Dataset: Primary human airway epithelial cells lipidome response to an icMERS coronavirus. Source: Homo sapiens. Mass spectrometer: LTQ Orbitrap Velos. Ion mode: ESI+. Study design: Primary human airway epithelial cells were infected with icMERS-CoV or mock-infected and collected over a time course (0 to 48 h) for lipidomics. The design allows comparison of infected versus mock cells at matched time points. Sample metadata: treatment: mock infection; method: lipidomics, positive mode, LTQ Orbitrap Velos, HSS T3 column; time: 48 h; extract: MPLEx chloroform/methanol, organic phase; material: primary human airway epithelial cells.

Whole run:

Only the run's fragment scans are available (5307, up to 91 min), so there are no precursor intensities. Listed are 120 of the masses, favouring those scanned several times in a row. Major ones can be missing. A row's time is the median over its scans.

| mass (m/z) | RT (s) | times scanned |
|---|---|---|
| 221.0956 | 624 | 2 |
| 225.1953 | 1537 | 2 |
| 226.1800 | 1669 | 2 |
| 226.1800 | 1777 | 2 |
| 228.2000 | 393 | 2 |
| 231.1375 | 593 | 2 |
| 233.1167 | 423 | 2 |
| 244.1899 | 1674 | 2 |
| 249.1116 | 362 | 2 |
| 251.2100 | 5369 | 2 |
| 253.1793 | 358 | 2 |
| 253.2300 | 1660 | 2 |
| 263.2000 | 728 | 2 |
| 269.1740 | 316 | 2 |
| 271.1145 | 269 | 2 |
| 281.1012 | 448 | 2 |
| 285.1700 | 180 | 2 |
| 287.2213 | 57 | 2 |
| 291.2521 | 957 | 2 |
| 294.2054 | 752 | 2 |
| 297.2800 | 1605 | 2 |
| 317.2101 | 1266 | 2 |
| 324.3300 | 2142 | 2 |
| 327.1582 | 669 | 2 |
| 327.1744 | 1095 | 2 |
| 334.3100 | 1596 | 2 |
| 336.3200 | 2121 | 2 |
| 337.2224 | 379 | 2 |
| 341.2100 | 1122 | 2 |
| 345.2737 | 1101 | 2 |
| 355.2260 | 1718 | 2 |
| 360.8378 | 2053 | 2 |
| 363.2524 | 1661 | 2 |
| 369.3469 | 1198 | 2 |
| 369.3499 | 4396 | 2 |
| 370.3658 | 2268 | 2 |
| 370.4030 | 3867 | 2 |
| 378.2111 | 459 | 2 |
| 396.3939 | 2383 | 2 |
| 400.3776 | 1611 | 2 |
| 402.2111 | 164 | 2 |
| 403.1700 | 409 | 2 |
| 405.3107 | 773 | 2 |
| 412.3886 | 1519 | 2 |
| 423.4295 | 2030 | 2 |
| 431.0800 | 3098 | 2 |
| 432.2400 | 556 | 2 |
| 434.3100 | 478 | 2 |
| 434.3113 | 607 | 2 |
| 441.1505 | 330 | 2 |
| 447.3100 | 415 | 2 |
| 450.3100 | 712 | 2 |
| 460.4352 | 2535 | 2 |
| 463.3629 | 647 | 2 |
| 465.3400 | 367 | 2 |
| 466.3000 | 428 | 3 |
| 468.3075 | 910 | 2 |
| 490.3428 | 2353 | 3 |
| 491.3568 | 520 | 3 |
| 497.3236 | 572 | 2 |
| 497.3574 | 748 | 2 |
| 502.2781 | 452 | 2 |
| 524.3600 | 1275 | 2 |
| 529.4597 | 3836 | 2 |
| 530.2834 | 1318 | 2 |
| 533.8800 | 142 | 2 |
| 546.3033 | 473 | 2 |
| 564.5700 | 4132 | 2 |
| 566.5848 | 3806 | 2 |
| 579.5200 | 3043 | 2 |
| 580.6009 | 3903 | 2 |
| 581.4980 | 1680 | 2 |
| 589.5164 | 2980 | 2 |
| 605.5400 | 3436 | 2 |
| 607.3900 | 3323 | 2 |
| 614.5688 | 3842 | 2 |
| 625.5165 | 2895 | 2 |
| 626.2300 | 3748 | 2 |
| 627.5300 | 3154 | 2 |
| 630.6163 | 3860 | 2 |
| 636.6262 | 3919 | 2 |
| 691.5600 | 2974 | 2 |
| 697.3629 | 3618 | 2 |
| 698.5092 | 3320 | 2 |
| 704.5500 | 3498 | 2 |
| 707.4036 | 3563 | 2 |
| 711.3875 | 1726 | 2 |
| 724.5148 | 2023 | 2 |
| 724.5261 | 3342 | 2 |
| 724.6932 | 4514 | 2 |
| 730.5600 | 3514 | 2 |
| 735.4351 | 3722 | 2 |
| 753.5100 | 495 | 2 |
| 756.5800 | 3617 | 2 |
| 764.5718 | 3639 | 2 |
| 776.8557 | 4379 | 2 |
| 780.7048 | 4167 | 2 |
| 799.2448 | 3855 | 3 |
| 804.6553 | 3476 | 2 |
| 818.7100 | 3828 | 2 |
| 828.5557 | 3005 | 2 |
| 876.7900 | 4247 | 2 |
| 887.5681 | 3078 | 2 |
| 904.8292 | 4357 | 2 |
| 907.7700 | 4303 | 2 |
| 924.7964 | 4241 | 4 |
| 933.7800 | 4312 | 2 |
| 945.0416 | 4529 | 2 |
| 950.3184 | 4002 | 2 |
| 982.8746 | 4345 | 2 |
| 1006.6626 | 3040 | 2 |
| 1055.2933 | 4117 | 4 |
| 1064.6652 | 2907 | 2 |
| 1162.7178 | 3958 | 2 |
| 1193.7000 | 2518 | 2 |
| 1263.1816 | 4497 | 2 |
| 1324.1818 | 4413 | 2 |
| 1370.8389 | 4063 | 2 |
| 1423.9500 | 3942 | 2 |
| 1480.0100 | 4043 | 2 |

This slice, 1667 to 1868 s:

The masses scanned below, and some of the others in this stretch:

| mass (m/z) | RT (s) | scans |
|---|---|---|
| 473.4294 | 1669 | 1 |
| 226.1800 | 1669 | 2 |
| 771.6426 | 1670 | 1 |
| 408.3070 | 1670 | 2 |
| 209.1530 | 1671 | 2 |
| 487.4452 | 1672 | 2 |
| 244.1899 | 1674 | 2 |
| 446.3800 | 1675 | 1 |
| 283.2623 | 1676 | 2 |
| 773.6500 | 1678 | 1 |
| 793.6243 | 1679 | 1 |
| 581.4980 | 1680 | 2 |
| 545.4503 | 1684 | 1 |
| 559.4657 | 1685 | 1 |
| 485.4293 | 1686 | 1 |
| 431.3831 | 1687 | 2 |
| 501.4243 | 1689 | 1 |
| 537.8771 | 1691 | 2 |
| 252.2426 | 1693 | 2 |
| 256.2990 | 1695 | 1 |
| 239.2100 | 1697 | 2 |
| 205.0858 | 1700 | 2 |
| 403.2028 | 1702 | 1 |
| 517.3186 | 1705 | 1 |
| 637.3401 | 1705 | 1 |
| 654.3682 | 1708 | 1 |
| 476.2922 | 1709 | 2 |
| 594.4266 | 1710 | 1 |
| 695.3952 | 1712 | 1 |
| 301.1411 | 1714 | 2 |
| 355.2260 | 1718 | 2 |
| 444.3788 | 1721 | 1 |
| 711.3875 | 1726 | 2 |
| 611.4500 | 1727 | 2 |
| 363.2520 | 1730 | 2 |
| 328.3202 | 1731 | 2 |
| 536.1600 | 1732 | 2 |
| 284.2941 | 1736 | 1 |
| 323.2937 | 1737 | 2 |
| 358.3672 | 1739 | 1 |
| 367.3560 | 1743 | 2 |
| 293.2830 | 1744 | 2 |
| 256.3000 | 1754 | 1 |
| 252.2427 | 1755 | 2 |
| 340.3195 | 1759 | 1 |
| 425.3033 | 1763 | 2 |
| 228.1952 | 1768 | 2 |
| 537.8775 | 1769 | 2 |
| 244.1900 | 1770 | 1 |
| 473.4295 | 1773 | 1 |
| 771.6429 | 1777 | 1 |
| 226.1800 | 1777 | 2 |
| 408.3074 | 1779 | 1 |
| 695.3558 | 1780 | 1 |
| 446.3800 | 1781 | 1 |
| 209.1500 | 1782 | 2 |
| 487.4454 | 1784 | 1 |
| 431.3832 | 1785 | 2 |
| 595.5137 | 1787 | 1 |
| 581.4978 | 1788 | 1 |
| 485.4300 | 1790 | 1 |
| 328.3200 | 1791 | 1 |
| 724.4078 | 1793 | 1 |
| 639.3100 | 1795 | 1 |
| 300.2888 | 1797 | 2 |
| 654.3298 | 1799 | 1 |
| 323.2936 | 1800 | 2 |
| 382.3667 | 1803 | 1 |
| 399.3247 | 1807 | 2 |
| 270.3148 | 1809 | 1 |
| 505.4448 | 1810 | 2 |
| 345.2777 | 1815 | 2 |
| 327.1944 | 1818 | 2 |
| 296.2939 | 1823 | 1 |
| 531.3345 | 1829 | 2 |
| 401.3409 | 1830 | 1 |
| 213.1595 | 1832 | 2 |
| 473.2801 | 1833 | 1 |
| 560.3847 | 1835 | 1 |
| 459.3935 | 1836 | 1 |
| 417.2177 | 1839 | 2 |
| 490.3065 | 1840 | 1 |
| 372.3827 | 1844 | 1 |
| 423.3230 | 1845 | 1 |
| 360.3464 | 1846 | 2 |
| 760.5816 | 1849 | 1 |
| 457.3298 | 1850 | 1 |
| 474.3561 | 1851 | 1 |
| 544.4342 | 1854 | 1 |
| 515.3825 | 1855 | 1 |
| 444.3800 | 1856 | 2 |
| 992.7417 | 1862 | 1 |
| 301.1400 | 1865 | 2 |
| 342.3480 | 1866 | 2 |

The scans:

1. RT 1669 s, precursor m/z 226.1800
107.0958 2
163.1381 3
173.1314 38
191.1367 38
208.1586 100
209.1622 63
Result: The ion is C13H24NO2+. A better scan would help confirm this. Much of the strong signal is not assigned to this ion.

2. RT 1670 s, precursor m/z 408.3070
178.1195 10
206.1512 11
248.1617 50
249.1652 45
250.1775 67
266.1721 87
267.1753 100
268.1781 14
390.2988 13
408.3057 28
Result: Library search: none. No formula scored well. Precursor loses H2O to 390.2988.

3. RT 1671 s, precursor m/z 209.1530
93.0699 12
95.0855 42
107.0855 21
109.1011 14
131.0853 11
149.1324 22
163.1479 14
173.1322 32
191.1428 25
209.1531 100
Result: The ion is C13H21O2+.
Peak assignments:
m/z 93.0699 C7H9+
m/z 95.0855 C7H11+
m/z 107.0855 C8H11+
m/z 109.1011 C8H13+
m/z 131.0853 C10H11+
m/z 149.1324 C11H17+ (loss of C2H4O2)
m/z 163.1479 C12H19+ (loss of CH2O2)
m/z 173.1322 C13H17+ (loss of 2 H2O)
m/z 191.1428 C13H19O+ (loss of H2O)
m/z 209.1531 precursor

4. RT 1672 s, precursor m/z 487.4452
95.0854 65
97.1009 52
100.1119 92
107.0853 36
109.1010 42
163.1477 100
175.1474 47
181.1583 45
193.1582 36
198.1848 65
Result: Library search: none. Tentative formulas, best first: C28H59N2O4+, score 0.57. Assuming C28H59N2O4+: fragment formulas: 198.1848 C12H24NO+, 193.1582 C13H21O+, 181.1583 C12H21O+, 175.1474 C13H19+, 163.1477 C12H19+, 109.1010 C8H13+, 107.0853 C8H11+, 100.1119 C6H14N+, 97.1009 C7H13+, 95.0854 C7H11+.

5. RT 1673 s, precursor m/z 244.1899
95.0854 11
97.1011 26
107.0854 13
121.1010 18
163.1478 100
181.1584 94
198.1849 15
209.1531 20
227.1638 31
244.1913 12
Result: The ion is C13H26NO3+.
Peak assignments:
m/z 95.0854 C7H11+
m/z 97.1011 C7H13+
m/z 107.0854 C8H11+
m/z 121.1010 C9H13+
m/z 163.1478 C12H19+
m/z 181.1584 C12H21O+ (loss of CH5NO2)
m/z 198.1849 C12H24NO+ (loss of CH2O2)
m/z 209.1531 C13H21O2+ (loss of H2O + NH3)
m/z 227.1638 C13H23O3+ (loss of NH3)
m/z 244.1913 precursor

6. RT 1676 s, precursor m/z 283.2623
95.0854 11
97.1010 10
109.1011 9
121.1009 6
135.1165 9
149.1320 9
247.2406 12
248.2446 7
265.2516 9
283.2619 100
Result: Ion C18H35O2+, likely [M+H]+ of C18H34O2; structure open.
Peak assignments:
m/z 95.0854 C7H11+
m/z 97.1010 C7H13+
m/z 109.1011 C8H13+
m/z 121.1009 C9H13+
m/z 135.1165 C10H15+
m/z 149.1320 C11H17+
m/z 247.2406 C18H31+ (loss of 2 H2O)
m/z 265.2516 C18H33O+ (loss of H2O)
m/z 283.2619 precursor

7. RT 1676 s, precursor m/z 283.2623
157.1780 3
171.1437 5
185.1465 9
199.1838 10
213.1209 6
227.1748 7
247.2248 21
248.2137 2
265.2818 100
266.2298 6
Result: The ion is C18H35O2+. A better scan would help confirm this. Much of the strong signal is not assigned to this ion.

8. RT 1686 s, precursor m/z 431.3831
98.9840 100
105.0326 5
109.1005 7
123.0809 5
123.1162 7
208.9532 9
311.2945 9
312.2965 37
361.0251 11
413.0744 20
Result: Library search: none. No formula scored well. By mass alone: 123.1162 C9H15+, 123.0809 C8H11O+, 109.1005 C8H13+.

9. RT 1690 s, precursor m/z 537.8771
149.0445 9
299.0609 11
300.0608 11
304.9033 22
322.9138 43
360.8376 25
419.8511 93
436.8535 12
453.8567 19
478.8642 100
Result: Likely inorganic or metal-containing ion.

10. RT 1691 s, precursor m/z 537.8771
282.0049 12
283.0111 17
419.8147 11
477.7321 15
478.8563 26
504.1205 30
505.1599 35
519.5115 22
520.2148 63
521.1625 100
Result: Likely inorganic or metal-containing ion. A better scan would help confirm this.

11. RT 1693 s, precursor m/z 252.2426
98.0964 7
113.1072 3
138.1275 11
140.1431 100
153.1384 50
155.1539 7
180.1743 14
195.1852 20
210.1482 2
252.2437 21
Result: Ion C15H30N3+, likely [M+H]+ of C15H29N3; structure open.
Peak assignments:
m/z 98.0964 C6H12N+
m/z 138.1275 C9H16N+
m/z 140.1431 C9H18N+
m/z 153.1384 C9H17N2+ (loss of C6H13N)
m/z 155.1539 C9H19N2+ (loss of C6H11N)
m/z 180.1743 C12H22N+ (loss of C3H8N2)
m/z 195.1852 C12H23N2+ (loss of C3H7N)
m/z 252.2437 precursor

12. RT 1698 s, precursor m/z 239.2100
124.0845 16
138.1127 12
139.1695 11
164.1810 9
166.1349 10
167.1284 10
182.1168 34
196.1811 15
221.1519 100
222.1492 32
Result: The ion is C14H27N2O+. A better scan would help confirm this. Much of the strong signal is not assigned to this ion.

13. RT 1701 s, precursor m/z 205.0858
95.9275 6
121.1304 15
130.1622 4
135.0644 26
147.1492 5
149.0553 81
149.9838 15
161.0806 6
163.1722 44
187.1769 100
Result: Ion formula probably C12H13O3+. A better scan would help confirm this. Much of the strong signal is not assigned to this ion.

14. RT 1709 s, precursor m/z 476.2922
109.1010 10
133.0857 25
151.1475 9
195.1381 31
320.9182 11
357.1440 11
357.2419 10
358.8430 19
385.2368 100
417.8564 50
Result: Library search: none. No formula scored well. By mass alone: 151.1475 C11H19+, 133.0857 C6H13O3+, 109.1010 C8H13+.

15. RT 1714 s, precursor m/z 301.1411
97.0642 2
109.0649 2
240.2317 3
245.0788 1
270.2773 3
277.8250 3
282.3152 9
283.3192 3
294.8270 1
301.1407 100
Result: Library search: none. No formula scored well. Precursor loses C4H8 to 245.0788. By mass alone: 109.0649 C7H9O+.

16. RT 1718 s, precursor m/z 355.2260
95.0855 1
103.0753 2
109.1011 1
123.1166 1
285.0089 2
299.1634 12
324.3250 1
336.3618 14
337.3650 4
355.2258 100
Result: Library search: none. No formula scored well. Precursor loses C4H8 to 299.1634. By mass alone: 109.1011 C8H13+, 103.0753 C5H11O2+, 95.0855 C7H11+.

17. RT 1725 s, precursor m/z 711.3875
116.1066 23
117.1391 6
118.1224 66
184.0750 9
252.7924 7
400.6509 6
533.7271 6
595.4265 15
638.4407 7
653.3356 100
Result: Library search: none. No formula scored well. By mass alone: 118.1224 C6H16NO+, 117.1391 C6H17N2+.

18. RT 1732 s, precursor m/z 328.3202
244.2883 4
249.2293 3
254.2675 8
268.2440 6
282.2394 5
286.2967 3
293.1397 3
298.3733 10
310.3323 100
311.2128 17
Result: Ion formula probably C20H42NO2+. Much of the strong signal is not assigned to this ion.

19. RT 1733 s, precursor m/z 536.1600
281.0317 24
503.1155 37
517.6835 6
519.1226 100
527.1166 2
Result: Likely siloxane background ion. A better scan would help confirm this.

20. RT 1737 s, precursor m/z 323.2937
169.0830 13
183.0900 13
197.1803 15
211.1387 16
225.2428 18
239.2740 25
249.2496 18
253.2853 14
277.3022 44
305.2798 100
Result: The ion is C21H39O2+. A better scan would help confirm this. Much of the strong signal is not assigned to this ion.

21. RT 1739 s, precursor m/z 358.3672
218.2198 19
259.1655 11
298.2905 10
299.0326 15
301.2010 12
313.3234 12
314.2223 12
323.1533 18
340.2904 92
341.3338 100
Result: Ion formula probably C22H48NO2+.

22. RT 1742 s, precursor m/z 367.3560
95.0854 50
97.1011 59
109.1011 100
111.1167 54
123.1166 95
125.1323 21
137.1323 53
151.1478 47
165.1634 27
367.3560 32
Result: The ion is C24H47O2+.
Peak assignments:
m/z 95.0854 C7H11+
m/z 97.1011 C7H13+
m/z 109.1011 C8H13+
m/z 111.1167 C8H15+
m/z 123.1166 C9H15+
m/z 125.1323 C9H17+
m/z 137.1323 C10H17+
m/z 151.1478 C11H19+
m/z 165.1634 C12H21+
m/z 367.3560 precursor

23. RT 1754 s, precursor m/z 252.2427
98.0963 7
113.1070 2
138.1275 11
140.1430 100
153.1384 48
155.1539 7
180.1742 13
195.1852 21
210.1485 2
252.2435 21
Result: Ion C15H30N3+, likely [M+H]+ of C15H29N3; structure open.
Peak assignments:
m/z 98.0963 C6H12N+
m/z 138.1275 C9H16N+
m/z 140.1430 C9H18N+
m/z 153.1384 C9H17N2+ (loss of C6H13N)
m/z 155.1539 C9H19N2+ (loss of C6H11N)
m/z 180.1742 C12H22N+ (loss of C3H8N2)
m/z 195.1852 C12H23N2+ (loss of C3H7N)
m/z 252.2435 precursor

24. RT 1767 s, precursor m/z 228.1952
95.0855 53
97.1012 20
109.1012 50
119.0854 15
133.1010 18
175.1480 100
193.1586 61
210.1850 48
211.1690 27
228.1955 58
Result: The ion is C13H26NO2+.
Peak assignments:
m/z 95.0855 C7H11+
m/z 97.1012 C7H13+
m/z 109.1012 C8H13+
m/z 119.0854 C9H11+
m/z 133.1010 C10H13+
m/z 175.1480 C13H19+ (loss of 2 H2O + NH3)
m/z 193.1586 C13H21O+ (loss of H2O + NH3)
m/z 210.1850 C13H24NO+ (loss of H2O)
m/z 211.1690 C13H23O2+ (loss of NH3)
m/z 228.1955 precursor

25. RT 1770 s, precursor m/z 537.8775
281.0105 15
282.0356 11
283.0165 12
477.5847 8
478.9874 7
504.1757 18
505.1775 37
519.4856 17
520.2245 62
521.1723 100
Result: Likely inorganic or metal-containing ion. A better scan would help confirm this.

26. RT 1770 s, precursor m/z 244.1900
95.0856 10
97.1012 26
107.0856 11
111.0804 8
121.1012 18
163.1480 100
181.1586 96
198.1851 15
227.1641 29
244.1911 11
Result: The ion is C13H26NO3+.
Peak assignments:
m/z 95.0856 C7H11+
m/z 97.1012 C7H13+
m/z 107.0856 C8H11+
m/z 111.0804 C7H11O+
m/z 121.1012 C9H13+
m/z 163.1480 C12H19+
m/z 181.1586 C12H21O+ (loss of CH5NO2)
m/z 198.1851 C12H24NO+ (loss of CH2O2)
m/z 227.1641 C13H23O3+ (loss of NH3)
m/z 244.1911 precursor

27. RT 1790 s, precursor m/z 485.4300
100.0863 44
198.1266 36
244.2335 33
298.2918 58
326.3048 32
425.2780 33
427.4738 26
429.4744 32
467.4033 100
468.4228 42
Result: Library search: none. No formula scored well. By mass alone: 100.0863 C4H10N3+.

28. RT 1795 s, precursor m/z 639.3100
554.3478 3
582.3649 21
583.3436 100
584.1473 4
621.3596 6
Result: Ion formula probably C44H39N4O+. A better scan would help confirm this. Much of the strong signal is not assigned to this ion.

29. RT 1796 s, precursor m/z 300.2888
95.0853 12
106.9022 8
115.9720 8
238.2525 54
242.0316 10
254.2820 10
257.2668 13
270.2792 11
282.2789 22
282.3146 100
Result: The ion is C18H38NO2+.

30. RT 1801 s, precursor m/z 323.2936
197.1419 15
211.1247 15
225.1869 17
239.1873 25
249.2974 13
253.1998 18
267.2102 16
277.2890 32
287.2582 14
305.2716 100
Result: The ion is C21H39O2+. A better scan would help confirm this. Much of the strong signal is not assigned to this ion.

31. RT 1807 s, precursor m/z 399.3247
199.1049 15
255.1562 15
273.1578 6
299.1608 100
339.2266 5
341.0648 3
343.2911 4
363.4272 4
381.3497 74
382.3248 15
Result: Ion formula probably C27H43O2+. A better scan would help confirm this. Much of the strong signal is not assigned to this ion.

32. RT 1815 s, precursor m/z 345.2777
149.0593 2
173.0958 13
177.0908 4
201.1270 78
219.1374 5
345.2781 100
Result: The ion is C23H37O2+.
Peak assignments:
m/z 173.0958 C12H13O+
m/z 177.0908 C11H13O2+
m/z 201.1270 C14H17O+
m/z 219.1374 C14H19O2+
m/z 345.2781 precursor

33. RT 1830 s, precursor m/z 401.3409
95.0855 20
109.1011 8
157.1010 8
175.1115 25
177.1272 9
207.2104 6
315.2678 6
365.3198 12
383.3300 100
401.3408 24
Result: The ion is C27H45O2+.
Peak assignments:
m/z 95.0855 C7H11+
m/z 109.1011 C8H13+
m/z 157.1010 C12H13+
m/z 175.1115 C12H15O+
m/z 177.1272 C12H17O+
m/z 207.2104 C15H27+
m/z 315.2678 C22H35O+ (loss of C5H10O)
m/z 365.3198 C27H41+ (loss of 2 H2O)
m/z 383.3300 C27H43O+ (loss of H2O)
m/z 401.3408 precursor

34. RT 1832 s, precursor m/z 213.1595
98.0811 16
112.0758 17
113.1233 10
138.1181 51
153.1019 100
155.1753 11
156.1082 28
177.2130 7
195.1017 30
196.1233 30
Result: The ion is C11H21N2O2+. A better scan would help confirm this. Much of the strong signal is not assigned to this ion.

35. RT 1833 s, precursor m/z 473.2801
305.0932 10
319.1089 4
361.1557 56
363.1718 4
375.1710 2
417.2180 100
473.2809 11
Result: Ion C28H42O4P+, likely [M+H]+ of C28H41O4P; structure open.
Peak assignments:
m/z 305.0932 C16H18O4P+
m/z 361.1557 C20H26O4P+
m/z 417.2180 C24H34O4P+ (loss of C4H8)
m/z 473.2809 precursor
Structure candidates for C28H41O4P [M+H]+, most likely first:
49% CC(C)(C)c1cc2c(c(C(C)(C)C)c1)OP(=O)(O)Oc1c-2cc(C(C)(C)C)cc1C(C)(C)C
3% CCCc1cc2c(c(C(C)(C)C)c1)OP(=O)(O)Oc1c(cc(CCC)cc1C(C)(C)C)CC2
48% none of these

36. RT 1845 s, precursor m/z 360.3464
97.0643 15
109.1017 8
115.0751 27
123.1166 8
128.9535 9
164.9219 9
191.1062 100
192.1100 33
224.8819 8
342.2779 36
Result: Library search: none. No formula scored well. By mass alone: 123.1166 C9H15+, 109.1017 C8H13+.

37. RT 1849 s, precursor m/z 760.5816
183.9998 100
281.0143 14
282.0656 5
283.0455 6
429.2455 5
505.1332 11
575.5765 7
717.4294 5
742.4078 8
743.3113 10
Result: Probably PC 34:1, C42H82NO8P, as [M+H]+.
Peak assignments:
m/z 183.9998 C3H7NO6P+
m/z 575.5765 C39H75O2+

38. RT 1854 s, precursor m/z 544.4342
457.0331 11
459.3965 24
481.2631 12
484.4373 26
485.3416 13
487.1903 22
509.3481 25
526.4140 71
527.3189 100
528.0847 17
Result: Ion formula probably C34H58NO4+. Much of the strong signal is not assigned to this ion.

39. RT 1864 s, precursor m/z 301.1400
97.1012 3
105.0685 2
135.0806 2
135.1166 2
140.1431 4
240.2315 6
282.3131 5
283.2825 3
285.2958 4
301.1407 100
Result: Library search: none. No formula scored well. By mass alone: 140.1431 C9H18N+, 135.1166 C10H15+, 135.0806 C9H11O+, 97.1012 C7H13+.

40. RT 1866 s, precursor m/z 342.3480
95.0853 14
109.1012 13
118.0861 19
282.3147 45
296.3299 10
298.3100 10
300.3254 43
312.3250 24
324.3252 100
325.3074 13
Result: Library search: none. No formula scored well. By mass alone: 118.0861 C5H12NO2+, 109.1012 C8H13+, 95.0853 C7H11+.

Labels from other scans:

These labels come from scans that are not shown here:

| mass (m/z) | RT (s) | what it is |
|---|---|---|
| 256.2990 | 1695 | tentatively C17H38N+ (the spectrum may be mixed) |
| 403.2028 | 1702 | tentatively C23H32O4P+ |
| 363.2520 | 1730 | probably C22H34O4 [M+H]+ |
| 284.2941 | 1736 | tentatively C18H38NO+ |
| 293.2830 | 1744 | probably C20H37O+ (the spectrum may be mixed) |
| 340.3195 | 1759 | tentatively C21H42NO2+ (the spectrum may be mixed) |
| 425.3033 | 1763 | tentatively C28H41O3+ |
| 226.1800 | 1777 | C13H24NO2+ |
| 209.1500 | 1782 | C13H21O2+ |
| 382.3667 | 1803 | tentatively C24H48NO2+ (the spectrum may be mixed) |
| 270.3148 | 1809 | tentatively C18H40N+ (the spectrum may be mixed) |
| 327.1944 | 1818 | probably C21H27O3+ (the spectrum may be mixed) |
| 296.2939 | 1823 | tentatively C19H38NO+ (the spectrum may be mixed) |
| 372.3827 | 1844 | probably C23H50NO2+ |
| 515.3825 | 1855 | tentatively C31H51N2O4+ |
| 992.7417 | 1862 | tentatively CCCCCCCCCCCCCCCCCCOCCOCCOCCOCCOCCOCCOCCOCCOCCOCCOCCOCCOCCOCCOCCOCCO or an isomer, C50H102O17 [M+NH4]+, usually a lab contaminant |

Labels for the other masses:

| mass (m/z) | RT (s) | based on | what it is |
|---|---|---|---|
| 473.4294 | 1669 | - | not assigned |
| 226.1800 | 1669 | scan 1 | probably C13H24NO2+ (the spectrum may be mixed) |
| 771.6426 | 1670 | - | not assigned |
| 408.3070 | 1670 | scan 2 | not assigned |
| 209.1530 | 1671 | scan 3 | C13H21O2+ |
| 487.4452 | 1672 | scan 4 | not assigned |
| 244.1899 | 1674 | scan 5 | C13H26NO3+ |
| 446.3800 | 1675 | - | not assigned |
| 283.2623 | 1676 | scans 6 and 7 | probably C18H34O2 [M+H]+ |
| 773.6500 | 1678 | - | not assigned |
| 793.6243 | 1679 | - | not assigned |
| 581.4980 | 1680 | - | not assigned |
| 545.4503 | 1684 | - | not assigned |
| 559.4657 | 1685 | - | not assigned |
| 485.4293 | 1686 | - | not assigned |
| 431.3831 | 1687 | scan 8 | not assigned |
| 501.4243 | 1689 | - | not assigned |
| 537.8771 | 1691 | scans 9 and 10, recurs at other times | probably an inorganic or metal-containing ion (perhaps background, or a peak's tail) |
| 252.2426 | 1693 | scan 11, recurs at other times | probably C15H29N3 [M+H]+ (perhaps background, or a peak's tail) |
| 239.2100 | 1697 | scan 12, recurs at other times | probably C14H27N2O+ (the spectrum may be mixed) (perhaps background, or a peak's tail) |
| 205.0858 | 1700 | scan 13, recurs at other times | tentatively C12H13O3+ (the spectrum may be mixed) (perhaps background, or a peak's tail) |
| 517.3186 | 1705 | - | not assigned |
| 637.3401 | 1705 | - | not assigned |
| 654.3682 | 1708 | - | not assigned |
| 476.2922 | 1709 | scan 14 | not assigned |
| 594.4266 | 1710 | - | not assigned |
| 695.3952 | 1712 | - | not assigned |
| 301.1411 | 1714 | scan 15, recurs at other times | not assigned (perhaps background, or a peak's tail) |
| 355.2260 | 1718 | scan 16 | not assigned |
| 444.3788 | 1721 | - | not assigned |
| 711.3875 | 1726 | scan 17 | not assigned |
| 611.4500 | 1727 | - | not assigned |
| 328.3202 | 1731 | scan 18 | tentatively C20H42NO2+ (the spectrum may be mixed) |
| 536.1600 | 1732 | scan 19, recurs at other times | probably a siloxane background ion (perhaps background, or a peak's tail) |
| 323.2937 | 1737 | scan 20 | probably C21H39O2+ (the spectrum may be mixed) |
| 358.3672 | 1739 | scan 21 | tentatively C22H48NO2+ |
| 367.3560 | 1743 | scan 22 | C24H47O2+ |
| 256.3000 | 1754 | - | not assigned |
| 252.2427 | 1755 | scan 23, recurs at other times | probably C15H29N3 [M+H]+ (perhaps background, or a peak's tail) |
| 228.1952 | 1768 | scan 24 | C13H26NO2+ |
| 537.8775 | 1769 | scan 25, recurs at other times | probably an inorganic or metal-containing ion (perhaps background, or a peak's tail) |
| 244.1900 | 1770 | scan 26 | C13H26NO3+ |
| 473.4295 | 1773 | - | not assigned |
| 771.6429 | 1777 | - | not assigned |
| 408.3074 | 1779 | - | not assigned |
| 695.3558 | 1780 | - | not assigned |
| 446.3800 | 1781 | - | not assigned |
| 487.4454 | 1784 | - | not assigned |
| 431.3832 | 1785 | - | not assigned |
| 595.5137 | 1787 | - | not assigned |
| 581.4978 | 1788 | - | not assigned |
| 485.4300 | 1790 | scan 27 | not assigned |
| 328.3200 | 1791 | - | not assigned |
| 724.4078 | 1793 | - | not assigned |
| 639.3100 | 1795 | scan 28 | tentatively C44H39N4O+ (the spectrum may be mixed) |
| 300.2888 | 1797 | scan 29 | probably C18H38NO2+ |
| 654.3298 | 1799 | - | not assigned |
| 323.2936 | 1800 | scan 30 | probably C21H39O2+ (the spectrum may be mixed) |
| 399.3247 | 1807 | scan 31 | tentatively C27H43O2+ (the spectrum may be mixed) |
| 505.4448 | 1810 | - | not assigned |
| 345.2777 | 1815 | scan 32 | C23H37O2+ |
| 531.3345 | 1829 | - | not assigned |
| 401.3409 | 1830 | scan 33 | C27H45O2+ |
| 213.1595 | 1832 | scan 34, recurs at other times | probably C11H21N2O2+ (the spectrum may be mixed) (perhaps background, or a peak's tail) |
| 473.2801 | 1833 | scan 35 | probably C28H41O4P [M+H]+ |
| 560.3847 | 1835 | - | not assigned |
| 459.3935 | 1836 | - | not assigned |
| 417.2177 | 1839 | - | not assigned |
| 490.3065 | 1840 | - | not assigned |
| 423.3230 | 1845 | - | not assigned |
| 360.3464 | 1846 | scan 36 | not assigned |
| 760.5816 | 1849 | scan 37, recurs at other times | likely PC 34:1, C42H82NO8P [M+H]+ (perhaps background, or a peak's tail) |
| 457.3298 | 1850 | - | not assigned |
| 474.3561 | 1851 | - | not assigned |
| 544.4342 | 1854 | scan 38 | tentatively C34H58NO4+ (the spectrum may be mixed) |
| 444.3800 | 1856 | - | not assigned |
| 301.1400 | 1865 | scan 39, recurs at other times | not assigned (perhaps background, or a peak's tail) |
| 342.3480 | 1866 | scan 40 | not assigned |